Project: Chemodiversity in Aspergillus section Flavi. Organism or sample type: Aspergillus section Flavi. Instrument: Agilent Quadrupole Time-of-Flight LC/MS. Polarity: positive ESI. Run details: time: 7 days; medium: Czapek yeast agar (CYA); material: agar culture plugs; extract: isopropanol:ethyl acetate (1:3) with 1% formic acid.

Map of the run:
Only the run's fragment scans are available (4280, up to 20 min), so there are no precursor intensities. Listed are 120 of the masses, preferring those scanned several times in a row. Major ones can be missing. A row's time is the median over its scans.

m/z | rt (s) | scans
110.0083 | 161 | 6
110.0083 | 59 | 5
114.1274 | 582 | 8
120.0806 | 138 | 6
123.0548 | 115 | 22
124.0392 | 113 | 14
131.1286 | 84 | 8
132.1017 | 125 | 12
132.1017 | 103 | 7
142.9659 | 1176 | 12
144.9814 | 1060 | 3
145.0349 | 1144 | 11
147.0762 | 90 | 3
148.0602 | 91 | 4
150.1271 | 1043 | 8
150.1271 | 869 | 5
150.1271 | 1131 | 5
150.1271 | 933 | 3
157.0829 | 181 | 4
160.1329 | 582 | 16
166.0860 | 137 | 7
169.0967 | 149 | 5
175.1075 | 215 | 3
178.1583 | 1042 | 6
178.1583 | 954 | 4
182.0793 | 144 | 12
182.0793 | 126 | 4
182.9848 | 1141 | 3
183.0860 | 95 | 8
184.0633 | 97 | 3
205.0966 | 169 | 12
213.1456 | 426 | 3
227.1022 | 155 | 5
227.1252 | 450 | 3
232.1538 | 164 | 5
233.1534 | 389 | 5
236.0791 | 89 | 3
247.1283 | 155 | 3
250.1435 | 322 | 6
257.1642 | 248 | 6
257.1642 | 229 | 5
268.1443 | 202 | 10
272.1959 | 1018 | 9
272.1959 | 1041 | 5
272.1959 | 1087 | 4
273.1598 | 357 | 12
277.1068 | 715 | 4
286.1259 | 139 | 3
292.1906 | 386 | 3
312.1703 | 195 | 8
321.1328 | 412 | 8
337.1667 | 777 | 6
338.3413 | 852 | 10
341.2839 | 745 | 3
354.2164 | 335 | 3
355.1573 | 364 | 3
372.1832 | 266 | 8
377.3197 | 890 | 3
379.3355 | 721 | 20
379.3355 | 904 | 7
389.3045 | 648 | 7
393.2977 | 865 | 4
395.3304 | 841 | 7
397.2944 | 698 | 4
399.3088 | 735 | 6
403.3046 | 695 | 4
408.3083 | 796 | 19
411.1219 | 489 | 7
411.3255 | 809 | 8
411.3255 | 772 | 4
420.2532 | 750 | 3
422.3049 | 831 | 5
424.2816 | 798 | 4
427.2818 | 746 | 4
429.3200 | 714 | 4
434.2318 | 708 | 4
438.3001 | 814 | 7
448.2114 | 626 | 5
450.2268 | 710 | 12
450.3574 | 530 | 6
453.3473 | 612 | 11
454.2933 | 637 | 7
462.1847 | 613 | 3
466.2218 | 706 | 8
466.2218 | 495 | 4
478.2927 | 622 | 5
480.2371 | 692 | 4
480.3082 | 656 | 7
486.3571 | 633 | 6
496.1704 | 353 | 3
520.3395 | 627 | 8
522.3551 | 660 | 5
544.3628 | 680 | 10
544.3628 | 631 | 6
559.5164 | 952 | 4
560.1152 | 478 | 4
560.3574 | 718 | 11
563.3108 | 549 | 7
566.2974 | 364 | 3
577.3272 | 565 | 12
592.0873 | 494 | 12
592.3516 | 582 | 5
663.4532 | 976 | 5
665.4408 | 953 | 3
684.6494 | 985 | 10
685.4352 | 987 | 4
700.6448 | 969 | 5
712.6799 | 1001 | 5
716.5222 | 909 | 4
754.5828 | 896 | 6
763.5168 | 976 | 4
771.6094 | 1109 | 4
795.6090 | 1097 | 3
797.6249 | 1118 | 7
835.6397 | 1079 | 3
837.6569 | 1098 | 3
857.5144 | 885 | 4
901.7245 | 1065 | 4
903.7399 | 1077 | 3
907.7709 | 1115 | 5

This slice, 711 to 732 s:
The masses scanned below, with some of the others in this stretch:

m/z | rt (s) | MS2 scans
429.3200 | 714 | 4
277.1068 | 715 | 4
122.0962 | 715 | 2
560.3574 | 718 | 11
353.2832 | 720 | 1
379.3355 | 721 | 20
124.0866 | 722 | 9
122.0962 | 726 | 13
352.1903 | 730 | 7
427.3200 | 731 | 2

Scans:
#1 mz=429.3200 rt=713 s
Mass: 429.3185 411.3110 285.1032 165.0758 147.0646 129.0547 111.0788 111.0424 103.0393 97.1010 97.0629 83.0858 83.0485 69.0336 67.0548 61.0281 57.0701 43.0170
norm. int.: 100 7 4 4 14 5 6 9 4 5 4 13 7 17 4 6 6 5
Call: Tentative composition C24H45O6+. Confidence 0.80.
Fragment ions:
m/z 429.3185 C24H45O6+ (precursor)
m/z 411.3110 C24H43O5+ (H2O lost)
m/z 165.0758 C6H13O5+
m/z 147.0646 C6H11O4+
m/z 129.0547 C6H9O3+
m/z 103.0393 C4H7O3+
m/z 97.1010 C7H13+
m/z 83.0858 C6H11+
m/z 83.0485 C5H7O+
m/z 69.0336 C4H5O+
m/z 67.0548 C5H7+
m/z 61.0281 C2H5O2+
m/z 57.0701 C4H9+
m/z 43.0170 C2H3O+

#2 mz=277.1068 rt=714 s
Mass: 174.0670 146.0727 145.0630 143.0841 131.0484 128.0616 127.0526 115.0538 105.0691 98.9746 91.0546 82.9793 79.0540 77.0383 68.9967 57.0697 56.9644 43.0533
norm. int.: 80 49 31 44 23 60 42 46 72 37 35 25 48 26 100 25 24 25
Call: Composition C15H17O5+; not identified further. Confidence 0.98.
Fragment ions:
m/z 174.0670 C11H10O2+•
m/z 146.0727 C10H10O+•
m/z 131.0484 C9H7O+
m/z 128.0616 C10H8+•
m/z 115.0538 C9H7+
m/z 105.0691 C8H9+
m/z 91.0546 C7H7+
m/z 79.0540 C6H7+
m/z 77.0383 C6H5+
m/z 68.9967 C3HO2+
m/z 57.0697 C4H9+
m/z 43.0533 C3H7+

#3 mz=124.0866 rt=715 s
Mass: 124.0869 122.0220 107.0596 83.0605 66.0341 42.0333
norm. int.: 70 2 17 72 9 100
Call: Composition C6H10N3+; not identified further. Confidence 1.00.
Fragment ions:
m/z 124.0869 C6H10N3+ (precursor)
m/z 107.0596 C6H7N2+ (NH3 lost)
m/z 83.0605 C4H7N2+ (C2H3N lost)
m/z 66.0341 C4H4N+ (C2H6N2 lost)
m/z 42.0333 C2H4N+ (C4H6N2 lost)

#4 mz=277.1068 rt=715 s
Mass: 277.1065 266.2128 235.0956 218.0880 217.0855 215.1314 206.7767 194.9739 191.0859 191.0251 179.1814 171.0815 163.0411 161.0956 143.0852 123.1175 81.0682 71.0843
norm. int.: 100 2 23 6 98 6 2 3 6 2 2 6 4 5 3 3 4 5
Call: Composition C15H17O5+; not identified further. Confidence 0.96.
Fragment ions:
m/z 277.1065 C15H17O5+ (precursor)
m/z 235.0956 C13H15O4+ (C2H2O lost)
m/z 217.0855 C13H13O3+ (C2H4O2 lost)
m/z 161.0956 C11H13O+

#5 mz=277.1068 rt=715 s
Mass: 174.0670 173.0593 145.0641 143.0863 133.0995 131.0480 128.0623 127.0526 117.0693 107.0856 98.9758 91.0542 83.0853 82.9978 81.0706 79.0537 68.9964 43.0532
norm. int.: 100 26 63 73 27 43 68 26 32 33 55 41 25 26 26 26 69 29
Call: Composition C15H17O5+; not identified further. Confidence 0.99.
Fragment ions:
m/z 174.0670 C11H10O2+•
m/z 173.0593 C11H9O2+
m/z 145.0641 C10H9O+
m/z 131.0480 C9H7O+
m/z 128.0623 C10H8+•
m/z 117.0693 C9H9+
m/z 107.0856 C8H11+
m/z 91.0542 C7H7+
m/z 83.0853 C6H11+
m/z 81.0706 C6H9+
m/z 79.0537 C6H7+
m/z 68.9964 C3HO2+
m/z 43.0532 C3H7+

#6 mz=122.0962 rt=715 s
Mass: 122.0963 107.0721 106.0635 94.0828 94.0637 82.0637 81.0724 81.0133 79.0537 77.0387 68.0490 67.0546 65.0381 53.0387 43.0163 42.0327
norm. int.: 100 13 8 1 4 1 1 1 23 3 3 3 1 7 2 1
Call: C8H12N+; most likely C8H11N as [M+H]+. No structure assigned. Confidence 0.95. Likely class: Pyridines and derivatives.
Structure candidates for C8H11N [M+H]+, most likely first:
2,4,6-Trimethylpyridine, Cc1cc(C)nc(C)c1, p=0.48
2,3,6-trimethylpyridine, Cc1ccc(C)c(C)n1, p=0.06
something else, p=0.46
Fragment ions:
m/z 122.0963 C8H12N+ (precursor)
m/z 107.0721 C7H9N+•
m/z 79.0537 C6H7+ (C2H5N lost)
m/z 77.0387 C6H5+ (C2H7N lost)
m/z 68.0490 C4H6N+ (C4H6 lost)
m/z 67.0546 C5H7+ (C3H5N lost)
m/z 65.0381 C5H5+ (C3H7N lost)
m/z 53.0387 C4H5+ (C4H7N lost)

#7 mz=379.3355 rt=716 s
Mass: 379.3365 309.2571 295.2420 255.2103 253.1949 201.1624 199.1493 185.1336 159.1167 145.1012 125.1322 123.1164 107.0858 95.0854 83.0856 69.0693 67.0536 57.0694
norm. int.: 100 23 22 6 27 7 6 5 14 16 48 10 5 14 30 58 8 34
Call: Composition C28H43+; not identified further. Confidence 1.00. Likely class: Steroids and steroid derivatives.
Structure candidates, most likely first:
Ergosterol, CC(C)C(C)C=CC(C)C1CCC2C3=CC=C4CC(O)CCC4(C)C3CCC21C as [M+H-H2O]+, p=0.26
CC(C)C(C)C=CC(C)C1CCC2C3C(O)C=C4CC(O)CCC4(C)C3CCC12C as [M+H-2H2O]+, p=0.08
CC1=C(C=CC2=CCCC3(C)C2CCC3C(C)C=CC(C)C(C)C)CC(O)CC1 as [M+H-H2O]+, p=0.04
ergosta-7,22-diene-3beta,6beta-diol, CC(C)C(C)C=CC(C)C1CCC2C3=CC(O)C4CC(O)CCC4(C)C3CCC21C as [M+H-2H2O]+, p=0.03
something else, p=0.59
Fragment ions:
m/z 379.3365 C28H43+ (precursor)
m/z 309.2571 C23H33+ (C5H10 lost)
m/z 295.2420 C22H31+ (C6H12 lost)
m/z 255.2103 C19H27+
m/z 253.1949 C19H25+
m/z 201.1624 C15H21+
m/z 159.1167 C12H15+
m/z 145.1012 C11H13+
m/z 125.1322 C9H17+
m/z 123.1164 C9H15+
m/z 107.0858 C8H11+
m/z 95.0854 C7H11+
m/z 83.0856 C6H11+
m/z 69.0693 C5H9+
m/z 67.0536 C5H7+
m/z 57.0694 C4H9+

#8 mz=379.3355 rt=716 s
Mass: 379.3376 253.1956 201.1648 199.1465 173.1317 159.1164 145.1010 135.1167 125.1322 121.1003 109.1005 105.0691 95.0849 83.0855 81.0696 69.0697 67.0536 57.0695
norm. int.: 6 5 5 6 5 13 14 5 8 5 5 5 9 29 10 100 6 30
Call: Composition C28H43+; not identified further. Confidence 1.00. Likely class: Steroids and steroid derivatives.
Structure candidates, most likely first:
Ergosterol, CC(C)C(C)C=CC(C)C1CCC2C3=CC=C4CC(O)CCC4(C)C3CCC21C as [M+H-H2O]+, p=0.26
CC(C)C(C)C=CC(C)C1CCC2C3C(O)C=C4CC(O)CCC4(C)C3CCC12C as [M+H-2H2O]+, p=0.08
CC1=C(C=CC2=CCCC3(C)C2CCC3C(C)C=CC(C)C(C)C)CC(O)CC1 as [M+H-H2O]+, p=0.04
ergosta-7,22-diene-3beta,6beta-diol, CC(C)C(C)C=CC(C)C1CCC2C3=CC(O)C4CC(O)CCC4(C)C3CCC21C as [M+H-2H2O]+, p=0.03
something else, p=0.59
Fragment ions:
m/z 379.3376 C28H43+ (precursor)
m/z 253.1956 C19H25+
m/z 173.1317 C13H17+
m/z 159.1164 C12H15+
m/z 145.1010 C11H13+
m/z 135.1167 C10H15+
m/z 125.1322 C9H17+
m/z 121.1003 C9H13+
m/z 109.1005 C8H13+
m/z 105.0691 C8H9+
m/z 95.0849 C7H11+
m/z 83.0855 C6H11+
m/z 81.0696 C6H9+
m/z 69.0697 C5H9+
m/z 67.0536 C5H7+
m/z 57.0695 C4H9+

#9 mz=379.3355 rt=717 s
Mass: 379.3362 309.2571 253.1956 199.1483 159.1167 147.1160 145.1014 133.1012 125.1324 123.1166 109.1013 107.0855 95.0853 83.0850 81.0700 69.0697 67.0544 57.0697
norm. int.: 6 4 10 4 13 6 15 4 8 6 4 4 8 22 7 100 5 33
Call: Composition C28H43+; not identified further. Confidence 1.00. Likely class: Steroids and steroid derivatives.
Structure candidates, most likely first:
Ergosterol, CC(C)C(C)C=CC(C)C1CCC2C3=CC=C4CC(O)CCC4(C)C3CCC21C as [M+H-H2O]+, p=0.26
CC(C)C(C)C=CC(C)C1CCC2C3C(O)C=C4CC(O)CCC4(C)C3CCC12C as [M+H-2H2O]+, p=0.08
CC1=C(C=CC2=CCCC3(C)C2CCC3C(C)C=CC(C)C(C)C)CC(O)CC1 as [M+H-H2O]+, p=0.04
ergosta-7,22-diene-3beta,6beta-diol, CC(C)C(C)C=CC(C)C1CCC2C3=CC(O)C4CC(O)CCC4(C)C3CCC21C as [M+H-2H2O]+, p=0.03
something else, p=0.59
Fragment ions:
m/z 379.3362 C28H43+ (precursor)
m/z 309.2571 C23H33+ (C5H10 lost)
m/z 253.1956 C19H25+
m/z 199.1483 C15H19+
m/z 159.1167 C12H15+
m/z 147.1160 C11H15+
m/z 145.1014 C11H13+
m/z 133.1012 C10H13+
m/z 125.1324 C9H17+
m/z 123.1166 C9H15+
m/z 109.1013 C8H13+
m/z 107.0855 C8H11+
m/z 95.0853 C7H11+
m/z 83.0850 C6H11+
m/z 81.0700 C6H9+
m/z 69.0697 C5H9+
m/z 67.0544 C5H7+
m/z 57.0697 C4H9+

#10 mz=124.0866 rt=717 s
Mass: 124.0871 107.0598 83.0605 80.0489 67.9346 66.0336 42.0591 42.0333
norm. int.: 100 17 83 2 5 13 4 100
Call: Composition C6H10N3+; not identified further. Confidence 1.00.
Fragment ions:
m/z 124.0871 C6H10N3+ (precursor)
m/z 107.0598 C6H7N2+ (NH3 lost)
m/z 83.0605 C4H7N2+ (C2H3N lost)
m/z 66.0336 C4H4N+ (C2H6N2 lost)
m/z 42.0333 C2H4N+ (C4H6N2 lost)

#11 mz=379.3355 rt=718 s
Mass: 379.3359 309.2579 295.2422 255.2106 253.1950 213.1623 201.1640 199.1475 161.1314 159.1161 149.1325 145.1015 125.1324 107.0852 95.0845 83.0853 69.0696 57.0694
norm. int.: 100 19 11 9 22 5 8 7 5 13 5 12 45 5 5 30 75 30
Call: Composition C28H43+; not identified further. Confidence 1.00. Likely class: Steroids and steroid derivatives.
Structure candidates, most likely first:
Ergosterol, CC(C)C(C)C=CC(C)C1CCC2C3=CC=C4CC(O)CCC4(C)C3CCC21C as [M+H-H2O]+, p=0.26
CC(C)C(C)C=CC(C)C1CCC2C3C(O)C=C4CC(O)CCC4(C)C3CCC12C as [M+H-2H2O]+, p=0.08
CC1=C(C=CC2=CCCC3(C)C2CCC3C(C)C=CC(C)C(C)C)CC(O)CC1 as [M+H-H2O]+, p=0.04
ergosta-7,22-diene-3beta,6beta-diol, CC(C)C(C)C=CC(C)C1CCC2C3=CC(O)C4CC(O)CCC4(C)C3CCC21C as [M+H-2H2O]+, p=0.03
something else, p=0.59
Fragment ions:
m/z 379.3359 C28H43+ (precursor)
m/z 309.2579 C23H33+ (C5H10 lost)
m/z 295.2422 C22H31+ (C6H12 lost)
m/z 255.2106 C19H27+
m/z 253.1950 C19H25+
m/z 201.1640 C15H21+
m/z 199.1475 C15H19+
m/z 161.1314 C12H17+
m/z 159.1161 C12H15+
m/z 149.1325 C11H17+
m/z 145.1015 C11H13+
m/z 125.1324 C9H17+
m/z 107.0852 C8H11+
m/z 95.0845 C7H11+
m/z 83.0853 C6H11+
m/z 69.0696 C5H9+
m/z 57.0694 C4H9+

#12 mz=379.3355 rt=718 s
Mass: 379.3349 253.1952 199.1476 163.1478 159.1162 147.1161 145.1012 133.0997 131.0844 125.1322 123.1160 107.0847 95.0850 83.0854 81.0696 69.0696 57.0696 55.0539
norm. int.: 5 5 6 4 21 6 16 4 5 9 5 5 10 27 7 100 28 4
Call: Composition C28H43+; not identified further. Confidence 1.00. Likely class: Steroids and steroid derivatives.
Structure candidates, most likely first:
Ergosterol, CC(C)C(C)C=CC(C)C1CCC2C3=CC=C4CC(O)CCC4(C)C3CCC21C as [M+H-H2O]+, p=0.26
CC(C)C(C)C=CC(C)C1CCC2C3C(O)C=C4CC(O)CCC4(C)C3CCC12C as [M+H-2H2O]+, p=0.08
CC1=C(C=CC2=CCCC3(C)C2CCC3C(C)C=CC(C)C(C)C)CC(O)CC1 as [M+H-H2O]+, p=0.04
ergosta-7,22-diene-3beta,6beta-diol, CC(C)C(C)C=CC(C)C1CCC2C3=CC(O)C4CC(O)CCC4(C)C3CCC21C as [M+H-2H2O]+, p=0.03
something else, p=0.59
Fragment ions:
m/z 379.3349 C28H43+ (precursor)
m/z 253.1952 C19H25+
m/z 199.1476 C15H19+
m/z 159.1162 C12H15+
m/z 147.1161 C11H15+
m/z 145.1012 C11H13+
m/z 131.0844 C10H11+
m/z 125.1322 C9H17+
m/z 123.1160 C9H15+
m/z 107.0847 C8H11+
m/z 95.0850 C7H11+
m/z 83.0854 C6H11+
m/z 81.0696 C6H9+
m/z 69.0696 C5H9+
m/z 57.0696 C4H9+

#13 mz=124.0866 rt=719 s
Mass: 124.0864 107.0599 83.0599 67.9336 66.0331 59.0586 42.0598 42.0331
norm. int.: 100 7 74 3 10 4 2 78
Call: Composition C6H10N3+; not identified further. Confidence 1.00.
Fragment ions:
m/z 124.0864 C6H10N3+ (precursor)
m/z 107.0599 C6H7N2+ (NH3 lost)
m/z 83.0599 C4H7N2+ (C2H3N lost)
m/z 66.0331 C4H4N+ (C2H6N2 lost)
m/z 42.0331 C2H4N+ (C4H6N2 lost)

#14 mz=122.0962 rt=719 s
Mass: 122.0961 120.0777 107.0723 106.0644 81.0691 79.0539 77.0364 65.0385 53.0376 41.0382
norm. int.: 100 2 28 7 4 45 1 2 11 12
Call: C8H12N+; most likely C8H11N as [M+H]+. No structure assigned. Confidence 0.99. Likely class: Pyridines and derivatives.
Structure candidates for C8H11N [M+H]+, most likely first:
2,4,6-Trimethylpyridine, Cc1cc(C)nc(C)c1, p=0.48
2,3,6-trimethylpyridine, Cc1ccc(C)c(C)n1, p=0.06
something else, p=0.46
Fragment ions:
m/z 122.0961 C8H12N+ (precursor)
m/z 107.0723 C7H9N+•
m/z 106.0644 C7H8N+ (CH4 lost)
m/z 81.0691 C6H9+ (C2H3N lost)
m/z 79.0539 C6H7+ (C2H5N lost)
m/z 53.0376 C4H5+ (C4H7N lost)
m/z 41.0382 C3H5+ (C5H7N lost)

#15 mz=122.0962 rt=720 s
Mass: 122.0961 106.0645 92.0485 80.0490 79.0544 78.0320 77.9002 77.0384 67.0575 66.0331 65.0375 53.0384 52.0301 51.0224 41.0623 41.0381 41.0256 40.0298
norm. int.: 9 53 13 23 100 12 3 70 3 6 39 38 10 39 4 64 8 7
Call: C8H12N+; most likely C8H11N as [M+H]+. No structure assigned. Confidence 0.97. Likely class: Pyridines and derivatives.
Structure candidates for C8H11N [M+H]+, most likely first:
2,4,6-Trimethylpyridine, Cc1cc(C)nc(C)c1, p=0.28
2,3,6-trimethylpyridine, Cc1ccc(C)c(C)n1, p=0.06
2,3,5-Trimethylpyridine, Cc1cnc(C)c(C)c1, p=0.04
something else, p=0.62
Fragment ions:
m/z 122.0961 C8H12N+ (precursor)
m/z 106.0645 C7H8N+ (CH4 lost)
m/z 92.0485 C6H6N+ (C2H6 lost)
m/z 80.0490 C5H6N+ (C3H6 lost)
m/z 79.0544 C6H7+ (C2H5N lost)
m/z 77.0384 C6H5+ (C2H7N lost)
m/z 66.0331 C4H4N+ (C4H8 lost)
m/z 65.0375 C5H5+ (C3H7N lost)
m/z 53.0384 C4H5+ (C4H7N lost)
m/z 51.0224 C4H3+ (C4H9N lost)
m/z 41.0381 C3H5+ (C5H7N lost)

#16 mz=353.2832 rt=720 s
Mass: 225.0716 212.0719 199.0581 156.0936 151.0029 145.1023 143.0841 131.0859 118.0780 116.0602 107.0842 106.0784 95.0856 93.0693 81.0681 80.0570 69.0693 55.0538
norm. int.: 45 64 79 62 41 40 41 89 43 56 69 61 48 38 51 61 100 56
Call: Low-mass fragments fit 131.0859 C10H11+, 95.0856 C7H11+, 93.0693 C7H9+, 69.0693 C5H9+, 55.0538 C4H7+. Formula: undetermined. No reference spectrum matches.

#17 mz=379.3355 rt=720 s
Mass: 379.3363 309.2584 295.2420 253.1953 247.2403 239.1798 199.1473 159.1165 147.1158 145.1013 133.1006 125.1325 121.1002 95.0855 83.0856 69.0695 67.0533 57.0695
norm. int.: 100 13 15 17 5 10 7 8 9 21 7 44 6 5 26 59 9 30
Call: Composition C28H43+; not identified further. Confidence 1.00. Likely class: Steroids and steroid derivatives.
Structure candidates, most likely first:
Ergosterol, CC(C)C(C)C=CC(C)C1CCC2C3=CC=C4CC(O)CCC4(C)C3CCC21C as [M+H-H2O]+, p=0.26
CC(C)C(C)C=CC(C)C1CCC2C3C(O)C=C4CC(O)CCC4(C)C3CCC12C as [M+H-2H2O]+, p=0.08
CC1=C(C=CC2=CCCC3(C)C2CCC3C(C)C=CC(C)C(C)C)CC(O)CC1 as [M+H-H2O]+, p=0.04
ergosta-7,22-diene-3beta,6beta-diol, CC(C)C(C)C=CC(C)C1CCC2C3=CC(O)C4CC(O)CCC4(C)C3CCC21C as [M+H-2H2O]+, p=0.03
something else, p=0.59
Fragment ions:
m/z 379.3363 C28H43+ (precursor)
m/z 309.2584 C23H33+ (C5H10 lost)
m/z 295.2420 C22H31+ (C6H12 lost)
m/z 253.1953 C19H25+
m/z 239.1798 C18H23+
m/z 199.1473 C15H19+
m/z 159.1165 C12H15+
m/z 147.1158 C11H15+
m/z 145.1013 C11H13+
m/z 133.1006 C10H13+
m/z 125.1325 C9H17+
m/z 121.1002 C9H13+
m/z 95.0855 C7H11+
m/z 83.0856 C6H11+
m/z 69.0695 C5H9+
m/z 67.0533 C5H7+
m/z 57.0695 C4H9+

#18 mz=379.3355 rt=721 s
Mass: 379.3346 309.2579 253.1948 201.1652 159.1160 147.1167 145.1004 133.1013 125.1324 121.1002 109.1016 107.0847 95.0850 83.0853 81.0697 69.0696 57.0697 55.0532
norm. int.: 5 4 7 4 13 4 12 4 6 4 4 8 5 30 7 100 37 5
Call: Composition C28H43+; not identified further. Confidence 1.00. Likely class: Steroids and steroid derivatives.
Structure candidates, most likely first:
Ergosterol, CC(C)C(C)C=CC(C)C1CCC2C3=CC=C4CC(O)CCC4(C)C3CCC21C as [M+H-H2O]+, p=0.26
CC(C)C(C)C=CC(C)C1CCC2C3C(O)C=C4CC(O)CCC4(C)C3CCC12C as [M+H-2H2O]+, p=0.08
CC1=C(C=CC2=CCCC3(C)C2CCC3C(C)C=CC(C)C(C)C)CC(O)CC1 as [M+H-H2O]+, p=0.04
ergosta-7,22-diene-3beta,6beta-diol, CC(C)C(C)C=CC(C)C1CCC2C3=CC(O)C4CC(O)CCC4(C)C3CCC21C as [M+H-2H2O]+, p=0.03
something else, p=0.59
Fragment ions:
m/z 379.3346 C28H43+ (precursor)
m/z 309.2579 C23H33+ (C5H10 lost)
m/z 253.1948 C19H25+
m/z 159.1160 C12H15+
m/z 147.1167 C11H15+
m/z 145.1004 C11H13+
m/z 133.1013 C10H13+
m/z 125.1324 C9H17+
m/z 121.1002 C9H13+
m/z 109.1016 C8H13+
m/z 107.0847 C8H11+
m/z 95.0850 C7H11+
m/z 83.0853 C6H11+
m/z 81.0697 C6H9+
m/z 69.0696 C5H9+
m/z 57.0697 C4H9+
m/z 55.0532 C4H7+

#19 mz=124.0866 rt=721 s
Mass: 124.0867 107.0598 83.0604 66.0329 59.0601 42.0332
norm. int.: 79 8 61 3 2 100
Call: Composition C6H10N3+; not identified further. Confidence 1.00.
Fragment ions:
m/z 124.0867 C6H10N3+ (precursor)
m/z 107.0598 C6H7N2+ (NH3 lost)
m/z 83.0604 C4H7N2+ (C2H3N lost)
m/z 42.0332 C2H4N+ (C4H6N2 lost)

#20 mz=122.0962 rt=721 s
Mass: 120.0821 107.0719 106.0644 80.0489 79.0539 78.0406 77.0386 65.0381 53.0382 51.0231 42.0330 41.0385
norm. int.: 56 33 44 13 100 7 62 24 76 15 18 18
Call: Composition C8H12N+; not identified further. Confidence 1.00. Likely class: Pyridines and derivatives.
Fragment ions:
m/z 107.0719 C7H9N+•
m/z 106.0644 C7H8N+ (CH4 lost)
m/z 80.0489 C5H6N+ (C3H6 lost)
m/z 79.0539 C6H7+ (C2H5N lost)
m/z 77.0386 C6H5+ (C2H7N lost)
m/z 65.0381 C5H5+ (C3H7N lost)
m/z 53.0382 C4H5+ (C4H7N lost)
m/z 51.0231 C4H3+ (C4H9N lost)
m/z 42.0330 C2H4N+ (C6H8 lost)
m/z 41.0385 C3H5+ (C5H7N lost)

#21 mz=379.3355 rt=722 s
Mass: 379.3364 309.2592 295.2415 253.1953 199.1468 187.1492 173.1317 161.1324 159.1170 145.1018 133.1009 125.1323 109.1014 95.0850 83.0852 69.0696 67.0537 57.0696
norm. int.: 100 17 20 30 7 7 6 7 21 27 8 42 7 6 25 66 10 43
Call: Composition C28H43+; not identified further. Confidence 1.00. Likely class: Steroids and steroid derivatives.
Structure candidates, most likely first:
Ergosterol, CC(C)C(C)C=CC(C)C1CCC2C3=CC=C4CC(O)CCC4(C)C3CCC21C as [M+H-H2O]+, p=0.26
CC(C)C(C)C=CC(C)C1CCC2C3C(O)C=C4CC(O)CCC4(C)C3CCC12C as [M+H-2H2O]+, p=0.08
CC1=C(C=CC2=CCCC3(C)C2CCC3C(C)C=CC(C)C(C)C)CC(O)CC1 as [M+H-H2O]+, p=0.04
ergosta-7,22-diene-3beta,6beta-diol, CC(C)C(C)C=CC(C)C1CCC2C3=CC(O)C4CC(O)CCC4(C)C3CCC21C as [M+H-2H2O]+, p=0.03
something else, p=0.59
Fragment ions:
m/z 379.3364 C28H43+ (precursor)
m/z 295.2415 C22H31+ (C6H12 lost)
m/z 253.1953 C19H25+
m/z 199.1468 C15H19+
m/z 173.1317 C13H17+
m/z 161.1324 C12H17+
m/z 159.1170 C12H15+
m/z 145.1018 C11H13+
m/z 133.1009 C10H13+
m/z 125.1323 C9H17+
m/z 109.1014 C8H13+
m/z 95.0850 C7H11+
m/z 83.0852 C6H11+
m/z 69.0696 C5H9+
m/z 67.0537 C5H7+
m/z 57.0696 C4H9+

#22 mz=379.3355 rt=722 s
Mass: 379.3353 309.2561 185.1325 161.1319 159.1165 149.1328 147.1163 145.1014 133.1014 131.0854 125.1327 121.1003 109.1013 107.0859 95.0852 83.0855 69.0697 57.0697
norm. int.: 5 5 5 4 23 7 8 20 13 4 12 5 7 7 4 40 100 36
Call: Composition C28H43+; not identified further. Confidence 1.00. Likely class: Steroids and steroid derivatives.
Structure candidates, most likely first:
Ergosterol, CC(C)C(C)C=CC(C)C1CCC2C3=CC=C4CC(O)CCC4(C)C3CCC21C as [M+H-H2O]+, p=0.26
CC(C)C(C)C=CC(C)C1CCC2C3C(O)C=C4CC(O)CCC4(C)C3CCC12C as [M+H-2H2O]+, p=0.08
CC1=C(C=CC2=CCCC3(C)C2CCC3C(C)C=CC(C)C(C)C)CC(O)CC1 as [M+H-H2O]+, p=0.04
ergosta-7,22-diene-3beta,6beta-diol, CC(C)C(C)C=CC(C)C1CCC2C3=CC(O)C4CC(O)CCC4(C)C3CCC21C as [M+H-2H2O]+, p=0.03
something else, p=0.59
Fragment ions:
m/z 379.3353 C28H43+ (precursor)
m/z 309.2561 C23H33+ (C5H10 lost)
m/z 185.1325 C14H17+
m/z 161.1319 C12H17+
m/z 159.1165 C12H15+
m/z 149.1328 C11H17+
m/z 147.1163 C11H15+
m/z 145.1014 C11H13+
m/z 133.1014 C10H13+
m/z 131.0854 C10H11+
m/z 125.1327 C9H17+
m/z 121.1003 C9H13+
m/z 109.1013 C8H13+
m/z 107.0859 C8H11+
m/z 95.0852 C7H11+
m/z 83.0855 C6H11+
m/z 69.0697 C5H9+
m/z 57.0697 C4H9+

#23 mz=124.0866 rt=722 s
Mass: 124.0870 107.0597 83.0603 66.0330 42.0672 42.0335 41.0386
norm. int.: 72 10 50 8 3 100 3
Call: Composition C6H10N3+; not identified further. Confidence 1.00.
Fragment ions:
m/z 124.0870 C6H10N3+ (precursor)
m/z 107.0597 C6H7N2+ (NH3 lost)
m/z 83.0603 C4H7N2+ (C2H3N lost)
m/z 66.0330 C4H4N+ (C2H6N2 lost)
m/z 42.0335 C2H4N+ (C4H6N2 lost)

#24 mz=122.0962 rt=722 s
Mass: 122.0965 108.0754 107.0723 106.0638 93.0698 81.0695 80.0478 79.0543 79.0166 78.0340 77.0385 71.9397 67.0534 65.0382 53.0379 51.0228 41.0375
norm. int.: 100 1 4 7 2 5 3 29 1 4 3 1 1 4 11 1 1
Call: C8H12N+; most likely C8H11N as [M+H]+. No structure assigned. Confidence 0.96. Likely class: Pyridines and derivatives.
Structure candidates for C8H11N [M+H]+, most likely first:
2,4,6-Trimethylpyridine, Cc1cc(C)nc(C)c1, p=0.48
2,3,6-trimethylpyridine, Cc1ccc(C)c(C)n1, p=0.06
something else, p=0.46
Fragment ions:
m/z 122.0965 C8H12N+ (precursor)
m/z 107.0723 C7H9N+•
m/z 93.0698 C7H9+ (CH3N lost)
m/z 81.0695 C6H9+ (C2H3N lost)
m/z 79.0543 C6H7+ (C2H5N lost)
m/z 78.0340 C5H4N+ (C3H8 lost)
m/z 77.0385 C6H5+ (C2H7N lost)
m/z 65.0382 C5H5+ (C3H7N lost)
m/z 53.0379 C4H5+ (C4H7N lost)
m/z 51.0228 C4H3+ (C4H9N lost)

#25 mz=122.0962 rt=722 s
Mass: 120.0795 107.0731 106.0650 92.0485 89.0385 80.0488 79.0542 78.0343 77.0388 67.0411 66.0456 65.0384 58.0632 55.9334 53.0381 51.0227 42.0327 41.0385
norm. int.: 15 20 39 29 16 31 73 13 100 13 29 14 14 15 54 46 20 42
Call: Composition C8H12N+; not identified further. Confidence 1.00. Likely class: Pyridines and derivatives.
Fragment ions:
m/z 107.0731 C7H9N+•
m/z 106.0650 C7H8N+ (CH4 lost)
m/z 92.0485 C6H6N+ (C2H6 lost)
m/z 80.0488 C5H6N+ (C3H6 lost)
m/z 79.0542 C6H7+ (C2H5N lost)
m/z 78.0343 C5H4N+ (C3H8 lost)
m/z 77.0388 C6H5+ (C2H7N lost)
m/z 65.0384 C5H5+ (C3H7N lost)
m/z 53.0381 C4H5+ (C4H7N lost)
m/z 51.0227 C4H3+ (C4H9N lost)
m/z 41.0385 C3H5+ (C5H7N lost)

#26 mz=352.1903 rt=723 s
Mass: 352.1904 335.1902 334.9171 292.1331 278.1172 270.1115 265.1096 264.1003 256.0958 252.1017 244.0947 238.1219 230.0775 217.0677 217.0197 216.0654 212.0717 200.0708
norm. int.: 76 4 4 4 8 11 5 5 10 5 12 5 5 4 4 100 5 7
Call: Composition C22H26NO3+; not identified further. Confidence 0.99.
Fragment ions:
m/z 352.1904 C22H26NO3+ (precursor)
m/z 278.1172 C18H16NO2+ (C4H10O lost)
m/z 270.1115 C16H16NO3+ (C6H10 lost)
m/z 264.1003 C17H14NO2+ (C5H12O lost)
m/z 256.0958 C15H14NO3+ (C7H12 lost)
m/z 252.1017 C16H14NO2+
m/z 238.1219 C16H16NO+
m/z 216.0654 C12H10NO3+
m/z 200.0708 C12H10NO2+

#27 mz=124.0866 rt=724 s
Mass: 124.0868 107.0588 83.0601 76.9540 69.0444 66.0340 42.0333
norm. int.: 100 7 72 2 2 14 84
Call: Composition C6H10N3+; not identified further. Confidence 1.00.
Fragment ions:
m/z 124.0868 C6H10N3+ (precursor)
m/z 83.0601 C4H7N2+ (C2H3N lost)
m/z 66.0340 C4H4N+ (C2H6N2 lost)
m/z 42.0333 C2H4N+ (C4H6N2 lost)

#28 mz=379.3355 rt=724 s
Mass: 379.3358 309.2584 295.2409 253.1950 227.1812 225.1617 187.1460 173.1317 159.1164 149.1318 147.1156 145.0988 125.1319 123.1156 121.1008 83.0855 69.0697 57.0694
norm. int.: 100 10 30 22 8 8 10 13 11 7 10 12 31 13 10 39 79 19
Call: Composition C28H43+; not identified further. Confidence 1.00. Likely class: Steroids and steroid derivatives.
Structure candidates, most likely first:
Ergosterol, CC(C)C(C)C=CC(C)C1CCC2C3=CC=C4CC(O)CCC4(C)C3CCC21C as [M+H-H2O]+, p=0.26
CC(C)C(C)C=CC(C)C1CCC2C3C(O)C=C4CC(O)CCC4(C)C3CCC12C as [M+H-2H2O]+, p=0.08
CC1=C(C=CC2=CCCC3(C)C2CCC3C(C)C=CC(C)C(C)C)CC(O)CC1 as [M+H-H2O]+, p=0.04
ergosta-7,22-diene-3beta,6beta-diol, CC(C)C(C)C=CC(C)C1CCC2C3=CC(O)C4CC(O)CCC4(C)C3CCC21C as [M+H-2H2O]+, p=0.03
something else, p=0.59
Fragment ions:
m/z 379.3358 C28H43+ (precursor)
m/z 309.2584 C23H33+ (C5H10 lost)
m/z 295.2409 C22H31+ (C6H12 lost)
m/z 253.1950 C19H25+
m/z 173.1317 C13H17+
m/z 159.1164 C12H15+
m/z 149.1318 C11H17+
m/z 147.1156 C11H15+
m/z 125.1319 C9H17+
m/z 123.1156 C9H15+
m/z 121.1008 C9H13+
m/z 83.0855 C6H11+
m/z 69.0697 C5H9+
m/z 57.0694 C4H9+

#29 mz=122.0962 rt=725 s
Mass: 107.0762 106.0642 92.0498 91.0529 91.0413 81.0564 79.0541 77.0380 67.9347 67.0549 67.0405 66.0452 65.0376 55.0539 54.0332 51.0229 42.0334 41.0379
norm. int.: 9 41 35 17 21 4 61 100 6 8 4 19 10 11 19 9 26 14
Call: C8H12N+; most likely C8H11N as [M+H]+. No structure assigned. Confidence 0.95. Likely class: Pyridines and derivatives.
Structure candidates for C8H11N [M+H]+, most likely first:
2,4,6-Trimethylpyridine, Cc1cc(C)nc(C)c1, p=0.28
2,3,6-trimethylpyridine, Cc1ccc(C)c(C)n1, p=0.06
2,3,5-Trimethylpyridine, Cc1cnc(C)c(C)c1, p=0.04
something else, p=0.62
Fragment ions:
m/z 106.0642 C7H8N+ (CH4 lost)
m/z 92.0498 C6H6N+ (C2H6 lost)
m/z 79.0541 C6H7+ (C2H5N lost)
m/z 77.0380 C6H5+ (C2H7N lost)
m/z 67.0549 C5H7+ (C3H5N lost)
m/z 65.0376 C5H5+ (C3H7N lost)
m/z 55.0539 C4H7+ (C4H5N lost)
m/z 54.0332 C3H4N+ (C5H8 lost)
m/z 51.0229 C4H3+ (C4H9N lost)
m/z 42.0334 C2H4N+ (C6H8 lost)
m/z 41.0379 C3H5+ (C5H7N lost)

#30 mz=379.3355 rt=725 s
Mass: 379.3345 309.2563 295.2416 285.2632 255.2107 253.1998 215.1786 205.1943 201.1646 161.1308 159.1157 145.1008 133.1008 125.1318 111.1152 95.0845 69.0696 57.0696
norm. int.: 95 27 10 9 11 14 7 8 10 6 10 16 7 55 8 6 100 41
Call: Composition C28H43+; not identified further. Confidence 1.00. Likely class: Steroids and steroid derivatives.
Structure candidates, most likely first:
Ergosterol, CC(C)C(C)C=CC(C)C1CCC2C3=CC=C4CC(O)CCC4(C)C3CCC21C as [M+H-H2O]+, p=0.26
CC(C)C(C)C=CC(C)C1CCC2C3C(O)C=C4CC(O)CCC4(C)C3CCC12C as [M+H-2H2O]+, p=0.08
CC1=C(C=CC2=CCCC3(C)C2CCC3C(C)C=CC(C)C(C)C)CC(O)CC1 as [M+H-H2O]+, p=0.04
ergosta-7,22-diene-3beta,6beta-diol, CC(C)C(C)C=CC(C)C1CCC2C3=CC(O)C4CC(O)CCC4(C)C3CCC21C as [M+H-2H2O]+, p=0.03
something else, p=0.59
Fragment ions:
m/z 379.3345 C28H43+ (precursor)
m/z 309.2563 C23H33+ (C5H10 lost)
m/z 295.2416 C22H31+ (C6H12 lost)
m/z 255.2107 C19H27+
m/z 215.1786 C16H23+
m/z 205.1943 C15H25+
m/z 159.1157 C12H15+
m/z 145.1008 C11H13+
m/z 133.1008 C10H13+
m/z 125.1318 C9H17+
m/z 95.0845 C7H11+
m/z 69.0696 C5H9+
m/z 57.0696 C4H9+

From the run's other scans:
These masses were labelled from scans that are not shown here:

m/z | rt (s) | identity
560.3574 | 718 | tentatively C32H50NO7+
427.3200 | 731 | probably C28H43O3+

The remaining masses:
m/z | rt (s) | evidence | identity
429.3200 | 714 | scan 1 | tentatively C24H45O6+
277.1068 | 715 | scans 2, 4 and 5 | C15H17O5+
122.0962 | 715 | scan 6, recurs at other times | probably C8H11N [M+H]+ (perhaps background, or a peak's tail)
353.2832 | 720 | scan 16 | unlabelled
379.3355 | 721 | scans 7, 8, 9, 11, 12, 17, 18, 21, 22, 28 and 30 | C28H43+
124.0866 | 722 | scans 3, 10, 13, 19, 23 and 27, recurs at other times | C6H10N3+ (perhaps background, or a peak's tail)
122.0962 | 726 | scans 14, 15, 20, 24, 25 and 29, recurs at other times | probably C8H11N [M+H]+ (perhaps background, or a peak's tail)
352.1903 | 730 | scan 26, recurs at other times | C22H26NO3+ (perhaps background, or a peak's tail)